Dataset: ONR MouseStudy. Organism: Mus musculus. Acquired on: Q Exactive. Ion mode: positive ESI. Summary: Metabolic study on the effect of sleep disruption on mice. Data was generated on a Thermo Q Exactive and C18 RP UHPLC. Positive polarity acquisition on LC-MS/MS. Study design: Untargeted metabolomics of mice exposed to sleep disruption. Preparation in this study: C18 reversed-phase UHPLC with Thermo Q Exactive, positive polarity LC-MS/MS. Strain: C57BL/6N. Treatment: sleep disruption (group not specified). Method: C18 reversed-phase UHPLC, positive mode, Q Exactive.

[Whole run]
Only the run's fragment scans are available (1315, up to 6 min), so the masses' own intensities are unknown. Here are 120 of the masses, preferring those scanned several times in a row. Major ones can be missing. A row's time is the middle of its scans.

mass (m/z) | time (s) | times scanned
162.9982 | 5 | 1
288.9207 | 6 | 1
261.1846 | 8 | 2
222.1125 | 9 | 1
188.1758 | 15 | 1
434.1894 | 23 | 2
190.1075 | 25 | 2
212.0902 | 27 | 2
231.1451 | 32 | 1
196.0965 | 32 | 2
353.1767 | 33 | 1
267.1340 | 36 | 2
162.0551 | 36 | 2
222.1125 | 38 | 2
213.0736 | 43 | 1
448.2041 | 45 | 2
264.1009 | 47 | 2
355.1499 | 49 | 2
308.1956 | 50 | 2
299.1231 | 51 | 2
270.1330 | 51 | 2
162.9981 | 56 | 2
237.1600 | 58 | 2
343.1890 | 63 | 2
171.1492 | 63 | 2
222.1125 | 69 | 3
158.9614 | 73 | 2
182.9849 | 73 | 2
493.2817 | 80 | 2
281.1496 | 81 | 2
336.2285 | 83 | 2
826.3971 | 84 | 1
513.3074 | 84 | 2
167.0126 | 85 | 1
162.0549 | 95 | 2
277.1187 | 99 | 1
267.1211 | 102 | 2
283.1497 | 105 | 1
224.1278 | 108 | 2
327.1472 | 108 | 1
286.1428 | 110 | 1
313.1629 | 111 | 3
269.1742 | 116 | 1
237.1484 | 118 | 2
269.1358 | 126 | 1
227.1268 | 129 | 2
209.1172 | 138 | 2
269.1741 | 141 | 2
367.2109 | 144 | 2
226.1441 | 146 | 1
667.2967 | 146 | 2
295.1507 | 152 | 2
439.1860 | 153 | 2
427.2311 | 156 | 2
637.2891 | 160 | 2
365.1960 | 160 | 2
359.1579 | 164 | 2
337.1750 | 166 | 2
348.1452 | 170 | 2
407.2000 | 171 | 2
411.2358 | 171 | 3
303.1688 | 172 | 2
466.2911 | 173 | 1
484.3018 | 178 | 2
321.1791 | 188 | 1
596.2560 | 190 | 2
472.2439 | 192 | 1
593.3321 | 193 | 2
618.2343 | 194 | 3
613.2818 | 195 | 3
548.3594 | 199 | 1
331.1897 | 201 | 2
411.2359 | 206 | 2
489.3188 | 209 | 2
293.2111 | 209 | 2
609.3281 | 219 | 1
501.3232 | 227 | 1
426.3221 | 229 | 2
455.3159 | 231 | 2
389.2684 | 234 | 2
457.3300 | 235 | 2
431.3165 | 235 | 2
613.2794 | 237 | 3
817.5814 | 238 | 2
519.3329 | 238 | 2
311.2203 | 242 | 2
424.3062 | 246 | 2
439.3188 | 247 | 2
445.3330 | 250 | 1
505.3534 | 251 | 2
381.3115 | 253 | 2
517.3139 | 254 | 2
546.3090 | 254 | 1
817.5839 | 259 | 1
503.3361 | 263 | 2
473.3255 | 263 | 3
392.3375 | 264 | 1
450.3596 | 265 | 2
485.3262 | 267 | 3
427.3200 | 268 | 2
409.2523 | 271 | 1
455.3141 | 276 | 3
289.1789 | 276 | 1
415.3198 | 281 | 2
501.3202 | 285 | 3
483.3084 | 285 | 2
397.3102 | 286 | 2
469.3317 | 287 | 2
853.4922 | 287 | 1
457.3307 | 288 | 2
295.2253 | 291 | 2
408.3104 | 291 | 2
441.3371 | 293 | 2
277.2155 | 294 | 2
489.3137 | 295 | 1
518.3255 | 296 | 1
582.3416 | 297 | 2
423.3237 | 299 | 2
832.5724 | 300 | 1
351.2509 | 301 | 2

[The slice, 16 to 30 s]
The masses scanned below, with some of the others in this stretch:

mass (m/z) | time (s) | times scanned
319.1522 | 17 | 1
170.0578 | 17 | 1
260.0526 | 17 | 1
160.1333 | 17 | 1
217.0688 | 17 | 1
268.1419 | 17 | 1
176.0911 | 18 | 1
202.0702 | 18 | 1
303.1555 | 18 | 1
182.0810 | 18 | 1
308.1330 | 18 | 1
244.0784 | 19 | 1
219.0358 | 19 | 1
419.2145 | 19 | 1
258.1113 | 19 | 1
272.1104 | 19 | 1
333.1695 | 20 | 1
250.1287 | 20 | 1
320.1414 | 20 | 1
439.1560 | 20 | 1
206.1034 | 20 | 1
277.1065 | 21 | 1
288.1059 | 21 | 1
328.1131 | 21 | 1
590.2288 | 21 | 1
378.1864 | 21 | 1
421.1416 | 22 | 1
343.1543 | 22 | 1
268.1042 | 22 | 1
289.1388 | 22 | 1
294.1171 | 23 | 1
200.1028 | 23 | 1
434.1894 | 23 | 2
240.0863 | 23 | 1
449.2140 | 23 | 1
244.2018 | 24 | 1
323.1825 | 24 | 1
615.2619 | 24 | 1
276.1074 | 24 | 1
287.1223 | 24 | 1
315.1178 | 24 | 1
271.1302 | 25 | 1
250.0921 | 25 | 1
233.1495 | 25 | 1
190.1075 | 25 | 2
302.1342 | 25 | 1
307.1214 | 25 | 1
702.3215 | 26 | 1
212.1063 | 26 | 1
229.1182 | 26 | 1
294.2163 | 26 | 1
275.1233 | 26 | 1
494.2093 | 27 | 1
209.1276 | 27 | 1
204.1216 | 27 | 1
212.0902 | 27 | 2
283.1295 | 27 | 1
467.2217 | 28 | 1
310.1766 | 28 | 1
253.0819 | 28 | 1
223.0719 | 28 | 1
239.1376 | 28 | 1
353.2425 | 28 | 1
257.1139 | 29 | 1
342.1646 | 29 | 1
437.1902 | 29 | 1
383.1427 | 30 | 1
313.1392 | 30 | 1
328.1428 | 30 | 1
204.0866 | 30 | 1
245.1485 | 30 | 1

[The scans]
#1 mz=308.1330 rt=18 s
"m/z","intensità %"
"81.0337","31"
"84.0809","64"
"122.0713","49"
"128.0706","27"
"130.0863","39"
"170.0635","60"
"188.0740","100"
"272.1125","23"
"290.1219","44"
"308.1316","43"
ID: C12H22NO8+; most likely C12H21NO8 as [M+H]+. No structure assigned. A better scan would help confirm this.
Peak formulas, by exact mass:
- 81.0337 C5H5O+
- 84.0809 C5H10N+
- 128.0706 C6H10NO2+
- 130.0863 C6H12NO2+
- 272.1125 C12H18NO6+ loss of 2 H2O
- 290.1219 C12H20NO7+ loss of H2O
- 308.1316 C12H22NO8+ precursor

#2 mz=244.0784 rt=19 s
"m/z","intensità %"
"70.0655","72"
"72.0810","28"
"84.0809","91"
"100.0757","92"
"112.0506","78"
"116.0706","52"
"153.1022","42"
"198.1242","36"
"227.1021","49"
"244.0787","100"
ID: C8H15NNaO6+; most likely C8H15NO6 as [M+Na]+. No structure assigned. A better scan would help confirm this.
Peak formulas, by exact mass:
- 70.0655 C4H8N+
- 72.0810 C4H10N+
- 84.0809 C5H10N+
- 100.0757 C5H10NO+
- 116.0706 C5H10NO2+
- 244.0787 C8H15NNaO6+ precursor
Chance of each structure for C8H15NO6 [M+Na]+:
- N-acetylglucosamine, CC(=O)NC1C(O)OC(CO)C(O)C1O 43%
- N-Acetyl-D-Mannosamine, CC(=O)NC(C=O)C(O)C(O)C(O)CO 7%
- CN(C=O)C1C(O)OC(CO)C(O)C1O 6%
- none of these 44%

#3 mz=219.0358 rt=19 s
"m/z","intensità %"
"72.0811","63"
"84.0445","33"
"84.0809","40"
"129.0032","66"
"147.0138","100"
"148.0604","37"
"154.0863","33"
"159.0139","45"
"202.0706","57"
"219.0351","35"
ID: Losses from the precursor: C2H4O2 to 159.0139. Small ions: 84.0445 C4H6NO+.

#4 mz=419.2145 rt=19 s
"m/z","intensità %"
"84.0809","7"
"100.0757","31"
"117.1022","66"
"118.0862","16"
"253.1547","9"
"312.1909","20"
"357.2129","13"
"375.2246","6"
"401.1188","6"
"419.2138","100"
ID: Tentative composition C17H31N4O8+.
Peak formulas, by exact mass:
- 84.0809 C5H10N+
- 100.0757 C5H10NO+
- 117.1022 C5H13N2O+
- 118.0862 C5H12NO2+
- 253.1547 C13H21N2O3+
- 312.1909 C15H26N3O4+
- 357.2129 C16H29N4O5+ loss of CH2O3
- 375.2246 C16H31N4O6+ loss of CO2
- 419.2138 C17H31N4O8+ precursor

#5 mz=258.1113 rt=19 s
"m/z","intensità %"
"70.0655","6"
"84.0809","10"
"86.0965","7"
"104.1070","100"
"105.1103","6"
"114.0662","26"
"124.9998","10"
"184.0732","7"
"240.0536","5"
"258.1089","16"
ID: Tentative composition C8H21NO6P+. A better scan would help confirm this.
Peak formulas, by exact mass:
- 70.0655 C4H8N+
- 84.0809 C5H10N+
- 86.0965 C5H12N+
- 104.1070 C5H14NO+
- 124.9998 C2H6O4P+
- 184.0732 C5H15NO4P+ loss of C3H6O2
- 258.1089 C8H21NO6P+ precursor

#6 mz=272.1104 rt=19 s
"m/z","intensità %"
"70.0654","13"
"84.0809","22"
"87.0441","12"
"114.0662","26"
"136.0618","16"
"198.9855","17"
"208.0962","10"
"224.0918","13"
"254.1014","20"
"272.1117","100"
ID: Composition C10H19NNaO6+; not identified further. This ion alone may not settle the call.
Peak formulas, by exact mass:
- 70.0654 C4H8N+
- 84.0809 C5H10N+
- 87.0441 C4H7O2+
- 254.1014 C10H17NNaO5+ loss of H2O
- 272.1117 C10H19NNaO6+ precursor

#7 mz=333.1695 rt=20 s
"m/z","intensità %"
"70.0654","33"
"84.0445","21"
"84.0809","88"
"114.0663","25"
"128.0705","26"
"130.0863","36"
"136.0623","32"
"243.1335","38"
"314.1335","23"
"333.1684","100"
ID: Small ions: 84.0809 C5H10N+, 84.0445 C4H6NO+, 70.0654 C4H8N+.

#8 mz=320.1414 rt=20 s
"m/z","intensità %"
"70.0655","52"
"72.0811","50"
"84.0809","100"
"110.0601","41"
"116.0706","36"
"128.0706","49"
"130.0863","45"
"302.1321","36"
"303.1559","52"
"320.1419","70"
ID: Losses from the precursor: H2O to 302.1321. Small ions: 116.0706 C5H10NO2+, 84.0809 C5H10N+, 72.0811 C4H10N+, 70.0655 C4H8N+.

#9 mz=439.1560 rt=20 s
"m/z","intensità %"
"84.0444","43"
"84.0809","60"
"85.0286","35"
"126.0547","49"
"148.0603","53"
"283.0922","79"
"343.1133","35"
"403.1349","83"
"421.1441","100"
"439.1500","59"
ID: Losses from the precursor: H2O to 421.1441, 2 H2O to 403.1349. Ranked ion formulas (unconfirmed): C16H27N2O12+, score 0.85. The first would be C16H26N2O12 as [M+H]+. If C16H27N2O12+: fragment formulas: 421.1441 C16H25N2O11+, 403.1349 C16H23N2O10+, 343.1133 C14H19N2O8+, 148.0603 C5H10NO4+, 126.0547 C6H8NO2+, 85.0286 C4H5O2+, 84.0809 C5H10N+, 84.0444 C4H6NO+.

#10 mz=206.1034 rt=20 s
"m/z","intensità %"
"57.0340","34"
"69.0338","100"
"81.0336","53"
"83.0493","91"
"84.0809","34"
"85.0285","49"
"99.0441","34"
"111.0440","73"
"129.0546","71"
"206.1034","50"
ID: C8H16NO5+; most likely C8H15NO5 as [M+H]+. No structure assigned. A better scan would help confirm this.
Peak formulas, by exact mass:
- 57.0340 C3H5O+
- 69.0338 C4H5O+
- 81.0336 C5H5O+
- 83.0493 C5H7O+
- 84.0809 C5H10N+
- 85.0285 C4H5O2+
- 99.0441 C5H7O2+
- 111.0440 C6H7O2+
- 129.0546 C6H9O3+ loss of C2H7NO2
- 206.1034 C8H16NO5+ precursor
Chance of each structure for C8H15NO5 [M+H]+:
- 1-Deoxy-N-acetylglucosamine, CC(=O)NC1COC(CO)C(O)C1O 5%
- 2-(Acetylamino)-2,6-Dideoxy-Alpha-Galactopyranose, CC(=O)NC1C(O)OC(C)C(O)C1O 4%
- 4-acetamido-4,6-dideoxy-galactose, CC(=O)NC1C(C)OC(O)C(O)C1O 4%
- none of these 87%

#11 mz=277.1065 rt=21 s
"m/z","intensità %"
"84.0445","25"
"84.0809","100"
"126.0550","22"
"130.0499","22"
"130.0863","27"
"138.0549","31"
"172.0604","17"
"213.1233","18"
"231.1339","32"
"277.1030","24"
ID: Small ions: 130.0499 C5H8NO3+, 84.0809 C5H10N+, 84.0445 C4H6NO+.

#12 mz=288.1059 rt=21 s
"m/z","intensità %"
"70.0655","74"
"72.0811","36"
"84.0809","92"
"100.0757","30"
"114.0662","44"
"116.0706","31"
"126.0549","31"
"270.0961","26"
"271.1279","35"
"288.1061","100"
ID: C10H19NNaO7+; most likely C10H19NO7 as [M+Na]+. No structure assigned. This ion alone may not settle the call.
Peak formulas, by exact mass:
- 70.0655 C4H8N+
- 72.0811 C4H10N+
- 84.0809 C5H10N+
- 100.0757 C5H10NO+
- 116.0706 C5H10NO2+
- 126.0549 C6H8NO2+
- 270.0961 C10H17NNaO6+ loss of H2O
- 288.1061 C10H19NNaO7+ precursor

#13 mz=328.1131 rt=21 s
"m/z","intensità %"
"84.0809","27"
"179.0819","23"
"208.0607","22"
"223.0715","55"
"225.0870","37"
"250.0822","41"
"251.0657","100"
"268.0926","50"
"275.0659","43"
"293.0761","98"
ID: Likely metal adduct ion.

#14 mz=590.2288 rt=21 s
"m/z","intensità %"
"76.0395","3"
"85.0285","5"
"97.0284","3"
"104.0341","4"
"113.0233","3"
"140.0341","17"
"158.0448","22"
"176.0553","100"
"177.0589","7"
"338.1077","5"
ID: Small ions: 140.0341 C6H6NO3+, 85.0285 C4H5O2+.

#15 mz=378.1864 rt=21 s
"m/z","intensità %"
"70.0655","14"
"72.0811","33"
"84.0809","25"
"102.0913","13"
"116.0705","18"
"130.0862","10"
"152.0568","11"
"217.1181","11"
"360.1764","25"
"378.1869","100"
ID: Losses from the precursor: H2O to 360.1764. Small ions: 116.0705 C5H10NO2+, 84.0809 C5H10N+, 72.0811 C4H10N+, 70.0655 C4H8N+. Ranked ion formulas (unconfirmed): C15H28N3O8+, score 0.39.

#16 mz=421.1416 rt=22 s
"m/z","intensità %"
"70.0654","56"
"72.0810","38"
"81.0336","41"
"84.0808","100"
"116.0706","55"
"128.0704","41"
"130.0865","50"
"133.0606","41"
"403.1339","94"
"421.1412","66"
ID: Ranked ion formulas (unconfirmed): C14H26N2NaO11+, score 0.63; C20H25N2O6S+, score 0.14. The first would be C14H26N2O11 as [M+Na]+. If C14H26N2NaO11+: fragments: 403.1339 C14H24N2NaO10+, 133.0606 C4H9N2O3+, 130.0865 C6H12NO2+, 128.0704 C6H10NO2+, 116.0706 C5H10NO2+, 84.0808 C5H10N+, 81.0336 C5H5O+, 72.0810 C4H10N+, 70.0654 C4H8N+.

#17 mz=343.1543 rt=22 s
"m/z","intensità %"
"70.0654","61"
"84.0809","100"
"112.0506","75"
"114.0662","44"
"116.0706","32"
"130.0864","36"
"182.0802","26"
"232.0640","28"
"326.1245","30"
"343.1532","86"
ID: Small ions: 116.0706 C5H10NO2+, 84.0809 C5H10N+, 70.0654 C4H8N+.

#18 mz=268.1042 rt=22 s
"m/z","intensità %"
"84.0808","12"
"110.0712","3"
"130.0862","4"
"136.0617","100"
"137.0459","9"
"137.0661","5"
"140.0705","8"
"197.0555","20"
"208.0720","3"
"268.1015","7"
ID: Likely Adenosine, Nc1ncnc2c1ncn2C1OC(CO)C(O)C1O (C10H13N5O4, [M+H]+).
Peak formulas, by exact mass:
- 84.0808 C5H10N+
- 130.0862 C6H12NO2+
- 136.0617 C5H6N5+ protonated adenine
- 137.0459 C5H5N4O+
- 140.0705 C7H10NO2+
- 197.0555 C8H9N2O4+ loss of C2H5N3
- 268.1015 C10H14N5O4+ precursor
Chance of each structure for C10H13N5O4 [M+H]+:
- Adenosine, Nc1ncnc2c1ncn2C1OC(CO)C(O)C1O 72%
- none of these 28%

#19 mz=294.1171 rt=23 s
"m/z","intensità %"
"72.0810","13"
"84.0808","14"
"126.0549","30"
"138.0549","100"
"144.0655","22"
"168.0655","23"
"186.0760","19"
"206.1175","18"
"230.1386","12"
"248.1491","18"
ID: Tentatively N-Acetylmuramic Acid, CC(=O)NC1C(O)OC(CO)C(O)C1OC(C)C(=O)O (C11H19NO8, [M+H]+).
Peak formulas, by exact mass:
- 72.0810 C4H10N+
- 84.0808 C5H10N+
- 126.0549 C6H8NO2+
- 138.0549 C7H8NO2+
- 144.0655 C6H10NO3+
- 168.0655 C8H10NO3+
- 186.0760 C8H12NO4+
Chance of each structure for C11H19NO8 [M+H]+:
- N-Acetylmuramic Acid, CC(=O)NC1C(O)OC(CO)C(O)C1OC(C)C(=O)O 68%
- none of these 32%

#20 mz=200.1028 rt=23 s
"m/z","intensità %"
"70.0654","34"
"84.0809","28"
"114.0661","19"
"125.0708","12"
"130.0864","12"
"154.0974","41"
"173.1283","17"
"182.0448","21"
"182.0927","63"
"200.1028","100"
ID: C8H14N3O3+; most likely C8H13N3O3 as [M+H]+. No structure assigned. A better scan would help confirm this.
Peak formulas, by exact mass:
- 70.0654 C4H8N+
- 84.0809 C5H10N+
- 114.0661 C4H8N3O+ loss of C4H6O2
- 125.0708 C6H9N2O+ loss of C2H5NO2
- 130.0864 C6H12NO2+ loss of C2H2N2O
- 154.0974 C7H12N3O+ loss of CH2O2
- 182.0927 C8H12N3O2+ loss of H2O
- 200.1028 C8H14N3O3+ precursor

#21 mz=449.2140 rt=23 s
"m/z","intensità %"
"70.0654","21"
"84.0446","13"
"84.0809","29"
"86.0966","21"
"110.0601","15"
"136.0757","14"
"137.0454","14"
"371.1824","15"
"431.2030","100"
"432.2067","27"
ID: Losses from the precursor: H2O to 431.2030. Small ions: 86.0966 C5H12N+, 84.0809 C5H10N+, 84.0446 C4H6NO+, 70.0654 C4H8N+. Ranked ion formulas (unconfirmed): C19H33N2O10+, score 0.39.

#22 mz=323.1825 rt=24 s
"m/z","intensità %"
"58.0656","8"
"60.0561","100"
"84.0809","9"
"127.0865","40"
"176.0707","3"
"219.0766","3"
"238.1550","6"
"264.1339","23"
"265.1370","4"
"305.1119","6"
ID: Tentative composition C14H23N6O3+.
Peak formulas, by exact mass:
- 58.0656 C3H8N+
- 84.0809 C5H10N+
- 127.0865 C6H11N2O+
- 238.1550 C12H20N3O2+ loss of C2H3N3O
- 264.1339 C13H18N3O3+ loss of CH5N3

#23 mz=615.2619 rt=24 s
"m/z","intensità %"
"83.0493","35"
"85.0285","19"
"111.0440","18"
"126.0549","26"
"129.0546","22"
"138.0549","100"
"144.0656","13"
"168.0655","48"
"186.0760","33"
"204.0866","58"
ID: Small ions: 144.0656 C6H10NO3+, 85.0285 C4H5O2+.

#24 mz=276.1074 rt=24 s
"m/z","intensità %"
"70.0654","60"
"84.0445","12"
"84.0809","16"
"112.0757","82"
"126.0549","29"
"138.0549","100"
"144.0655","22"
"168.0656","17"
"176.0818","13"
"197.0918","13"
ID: Comes out with scan 19, and together they fit one molecule, C11H19NO8, as [M+H]+ there and [M+H-H2O]+ here. [M+H-H2O]+ of C11H19NO8; a weak lead is N-Acetylmuramic Acid, CC(=O)NC1C(O)OC(CO)C(O)C1OC(C)C(=O)O or something close to it.
Peak formulas, by exact mass:
- 70.0654 C4H8N+
- 84.0445 C4H6NO+
- 84.0809 C5H10N+
- 112.0757 C6H10NO+
- 126.0549 C6H8NO2+
- 138.0549 C7H8NO2+
- 144.0655 C6H10NO3+
- 168.0656 C8H10NO3+
Chance of each structure:
- N-Acetylmuramic Acid, CC(=O)NC1C(O)OC(CO)C(O)C1OC(C)C(=O)O as [M+H-H2O]+ 50%
- CC(O)=NC1C2OCC(O2)C(O)C1OC(C)C(=O)O as [M+H]+ 20%
- C=CC(=O)N(C(C)=O)C1C(O)OC(CO)C(O)C1O as [M+H]+ 10%
- none of these 20%

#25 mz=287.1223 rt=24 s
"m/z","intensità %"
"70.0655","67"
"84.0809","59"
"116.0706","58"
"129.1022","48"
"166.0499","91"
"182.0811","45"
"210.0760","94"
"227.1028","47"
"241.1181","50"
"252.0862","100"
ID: Tentative composition C12H19N2O6+.
Peak formulas, by exact mass:
- 70.0655 C4H8N+
- 84.0809 C5H10N+
- 116.0706 C5H10NO2+
- 129.1022 C6H13N2O+
- 166.0499 C8H8NO3+
- 182.0811 C9H12NO3+
- 210.0760 C10H12NO4+ loss of C2H7NO2
- 227.1028 C10H15N2O4+ loss of C2H4O2
- 241.1181 C11H17N2O4+ loss of CH2O2
- 252.0862 C12H14NO5+ loss of H2O + NH3

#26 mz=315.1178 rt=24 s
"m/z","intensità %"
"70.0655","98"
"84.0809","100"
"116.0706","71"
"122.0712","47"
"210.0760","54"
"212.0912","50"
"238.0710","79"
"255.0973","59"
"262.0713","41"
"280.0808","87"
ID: Tentative composition C11H20N2NaO7+. This ion alone may not settle the call.
Peak formulas, by exact mass:
- 70.0655 C4H8N+
- 84.0809 C5H10N+
- 116.0706 C5H10NO2+
- 210.0760 C10H12NO4+
- 212.0912 C10H14NO4+
- 238.0710 C11H12NO5+
- 255.0973 C11H15N2O5+

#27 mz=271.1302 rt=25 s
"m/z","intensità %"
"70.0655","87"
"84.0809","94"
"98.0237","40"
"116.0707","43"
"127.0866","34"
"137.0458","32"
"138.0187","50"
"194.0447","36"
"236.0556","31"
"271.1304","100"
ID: Tentative composition C12H19N2O5+. This ion alone may not settle the call.
Peak formulas, by exact mass:
- 70.0655 C4H8N+
- 84.0809 C5H10N+
- 98.0237 C4H4NO2+
- 116.0707 C5H10NO2+
- 127.0866 C6H11N2O+
- 138.0187 C6H4NO3+
- 194.0447 C9H8NO4+
- 271.1304 C12H19N2O5+ precursor

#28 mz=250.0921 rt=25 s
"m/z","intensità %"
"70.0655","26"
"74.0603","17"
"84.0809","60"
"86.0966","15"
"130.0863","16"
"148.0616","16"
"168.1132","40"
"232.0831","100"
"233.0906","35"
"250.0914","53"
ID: Losses from the precursor: C6H8O6 to 74.0603. Small ions: 86.0966 C5H12N+, 84.0809 C5H10N+, 74.0603 C3H8NO+, 70.0655 C4H8N+.

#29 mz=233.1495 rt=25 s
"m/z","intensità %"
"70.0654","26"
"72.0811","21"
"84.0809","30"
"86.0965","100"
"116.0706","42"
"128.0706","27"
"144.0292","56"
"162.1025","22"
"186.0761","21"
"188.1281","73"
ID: C10H21N2O4+; most likely C10H20N2O4 as [M+H]+. No structure assigned.
Peak formulas, by exact mass:
- 70.0654 C4H8N+
- 72.0811 C4H10N+
- 84.0809 C5H10N+
- 86.0965 C5H12N+
- 116.0706 C5H10NO2+
- 128.0706 C6H10NO2+
- 188.1281 C9H18NO3+ loss of CH3NO

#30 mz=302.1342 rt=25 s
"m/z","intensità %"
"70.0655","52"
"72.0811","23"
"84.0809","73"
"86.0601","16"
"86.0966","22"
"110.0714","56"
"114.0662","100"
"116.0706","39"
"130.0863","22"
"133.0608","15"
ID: Ranked ion formulas (unconfirmed): C12H20N3O6+, score 0.85. The first would be C12H19N3O6 as [M+H]+. If C12H20N3O6+: fragments: 133.0608 C4H9N2O3+, 130.0863 C6H12NO2+, 116.0706 C5H10NO2+, 114.0662 C4H8N3O+, 110.0714 C5H8N3+, 86.0966 C5H12N+, 86.0601 C4H8NO+, 84.0809 C5H10N+, 72.0811 C4H10N+, 70.0655 C4H8N+.

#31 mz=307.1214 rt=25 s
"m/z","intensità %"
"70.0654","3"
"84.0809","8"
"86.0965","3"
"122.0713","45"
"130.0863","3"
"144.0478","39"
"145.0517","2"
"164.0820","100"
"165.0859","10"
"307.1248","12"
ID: C14H19N4O2S+; most likely C14H19N4O2S as [M]+. No structure assigned.
Peak formulas, by exact mass:
- 84.0809 C5H10N+
- 122.0713 C6H8N3+
- 144.0478 C6H10NOS+
- 164.0820 C8H10N3O+
- 307.1248 C14H19N4O2S+ precursor
Chance of each structure for C14H19N4O2S [M]+:
- CC(=O)Nc1nc(C)ncc1C[n+]1csc(CCO)c1C (in silico) 16%
- CC(=O)OCCc1sc[n+](Cc2cnc(C)nc2N)c1C 8%
- CC(=O)Nc1ccc(C[n+]2csc(CCO)c2C)c(N)n1 5%
- none of these 71%

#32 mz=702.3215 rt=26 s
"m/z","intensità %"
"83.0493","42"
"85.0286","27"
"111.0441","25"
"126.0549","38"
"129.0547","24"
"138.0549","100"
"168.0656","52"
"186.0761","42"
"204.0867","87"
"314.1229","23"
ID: Small ions: 85.0286 C4H5O2+.

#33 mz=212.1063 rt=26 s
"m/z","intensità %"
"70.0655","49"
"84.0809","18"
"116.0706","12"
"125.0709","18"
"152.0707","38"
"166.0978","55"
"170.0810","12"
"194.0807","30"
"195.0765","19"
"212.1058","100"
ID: Small ions: 84.0809 C5H10N+, 70.0655 C4H8N+.

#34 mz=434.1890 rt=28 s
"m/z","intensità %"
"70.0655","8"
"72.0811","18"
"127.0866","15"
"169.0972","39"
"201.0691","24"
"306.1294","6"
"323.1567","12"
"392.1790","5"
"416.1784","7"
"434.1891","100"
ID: C17H32N5O4S2+; most likely C17H31N5O4S2 as [M+H]+. No structure assigned.
Peak formulas, by exact mass:
- 70.0655 C4H8N+
- 72.0811 C4H10N+
- 127.0866 C6H11N2O+
- 169.0972 C8H13N2O2+
- 306.1294 C12H24N3O2S2+
- 323.1567 C12H27N4O2S2+
- 392.1790 C15H30N5O3S2+ loss of C2H2O
- 416.1784 C17H30N5O3S2+ loss of H2O
- 434.1891 C17H32N5O4S2+ precursor

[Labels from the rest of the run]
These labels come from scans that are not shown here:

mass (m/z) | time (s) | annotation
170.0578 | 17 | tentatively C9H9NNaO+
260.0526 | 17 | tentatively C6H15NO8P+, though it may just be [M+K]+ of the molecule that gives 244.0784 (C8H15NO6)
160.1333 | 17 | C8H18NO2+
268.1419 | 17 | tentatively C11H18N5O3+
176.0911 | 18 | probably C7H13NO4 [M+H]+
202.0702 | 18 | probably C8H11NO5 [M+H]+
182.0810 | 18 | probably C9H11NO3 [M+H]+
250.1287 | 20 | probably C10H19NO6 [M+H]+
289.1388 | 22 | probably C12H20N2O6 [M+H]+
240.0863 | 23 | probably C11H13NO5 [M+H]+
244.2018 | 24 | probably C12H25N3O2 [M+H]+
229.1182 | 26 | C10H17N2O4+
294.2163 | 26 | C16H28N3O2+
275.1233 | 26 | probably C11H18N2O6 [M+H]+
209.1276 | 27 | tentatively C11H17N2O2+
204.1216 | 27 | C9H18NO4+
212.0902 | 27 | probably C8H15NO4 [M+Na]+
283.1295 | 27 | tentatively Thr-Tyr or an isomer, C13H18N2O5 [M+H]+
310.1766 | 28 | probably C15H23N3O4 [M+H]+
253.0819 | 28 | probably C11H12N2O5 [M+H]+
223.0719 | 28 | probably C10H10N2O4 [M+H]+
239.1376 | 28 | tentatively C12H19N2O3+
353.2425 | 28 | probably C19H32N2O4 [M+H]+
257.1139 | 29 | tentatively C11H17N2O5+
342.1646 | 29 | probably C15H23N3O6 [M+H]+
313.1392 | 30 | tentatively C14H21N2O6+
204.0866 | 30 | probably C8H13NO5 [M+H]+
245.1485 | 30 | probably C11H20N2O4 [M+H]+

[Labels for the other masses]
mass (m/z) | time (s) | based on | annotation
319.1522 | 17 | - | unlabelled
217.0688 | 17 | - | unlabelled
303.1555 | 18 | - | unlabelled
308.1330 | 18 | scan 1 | probably C12H21NO8 [M+H]+
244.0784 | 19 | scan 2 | probably C8H15NO6 [M+Na]+
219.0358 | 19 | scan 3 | unlabelled
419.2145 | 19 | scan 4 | tentatively C17H31N4O8+
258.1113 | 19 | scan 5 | tentatively C8H21NO6P+
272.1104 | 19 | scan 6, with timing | probably [M+Na]+ of the molecule that gives 250.1287 (C10H19NO6)
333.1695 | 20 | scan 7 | unlabelled
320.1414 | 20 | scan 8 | unlabelled
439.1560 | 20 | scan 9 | unlabelled
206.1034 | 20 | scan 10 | probably C8H15NO5 [M+H]+
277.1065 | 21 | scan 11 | unlabelled
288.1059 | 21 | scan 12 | probably C10H19NO7 [M+Na]+
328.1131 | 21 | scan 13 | probably a metal adduct ion
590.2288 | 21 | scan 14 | unlabelled
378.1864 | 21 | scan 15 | unlabelled
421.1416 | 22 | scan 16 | unlabelled
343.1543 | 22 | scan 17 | unlabelled
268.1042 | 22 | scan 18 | likely Adenosine, C10H13N5O4 [M+H]+
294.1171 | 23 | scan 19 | tentatively N-Acetylmuramic Acid, C11H19NO8 [M+H]+
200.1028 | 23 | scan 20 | probably C8H13N3O3 [M+H]+
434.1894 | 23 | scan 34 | probably C17H31N5O4S2 [M+H]+
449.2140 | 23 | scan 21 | unlabelled
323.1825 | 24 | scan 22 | tentatively C14H23N6O3+
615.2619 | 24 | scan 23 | unlabelled
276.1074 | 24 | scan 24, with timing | probably [M+H-H2O]+ of the molecule that gives 294.1171 (tentatively N-Acetylmuramic Acid)
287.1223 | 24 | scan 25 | tentatively C12H19N2O6+
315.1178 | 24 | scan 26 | tentatively C11H20N2NaO7+
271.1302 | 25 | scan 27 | tentatively C12H19N2O5+
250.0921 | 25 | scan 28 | unlabelled
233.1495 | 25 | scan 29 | probably C10H20N2O4 [M+H]+
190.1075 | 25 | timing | probably [M+H]+ of the molecule that gives 212.0902 (C8H15NO4)
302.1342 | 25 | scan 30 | unlabelled
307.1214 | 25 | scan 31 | probably C14H19N4O2S [M]+
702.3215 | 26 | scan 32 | unlabelled
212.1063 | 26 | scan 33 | unlabelled
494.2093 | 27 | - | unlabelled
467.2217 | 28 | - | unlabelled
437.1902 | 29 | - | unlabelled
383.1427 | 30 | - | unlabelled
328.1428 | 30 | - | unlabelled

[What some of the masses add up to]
- At 20 s, 2 masses probably come from one molecule, C10H19NO6: 250.1287 [M+H]+ and 272.1104 [M+Na]+.
- At 23 s, 2 masses probably come from one molecule, tentatively N-Acetylmuramic Acid (C11H19NO8): 294.1171 [M+H]+ and 276.1074 [M+H-H2O]+.
- At 27 s, 2 masses probably come from one molecule, C8H15NO4: 212.0902 [M+Na]+ and 190.1075 [M+H]+.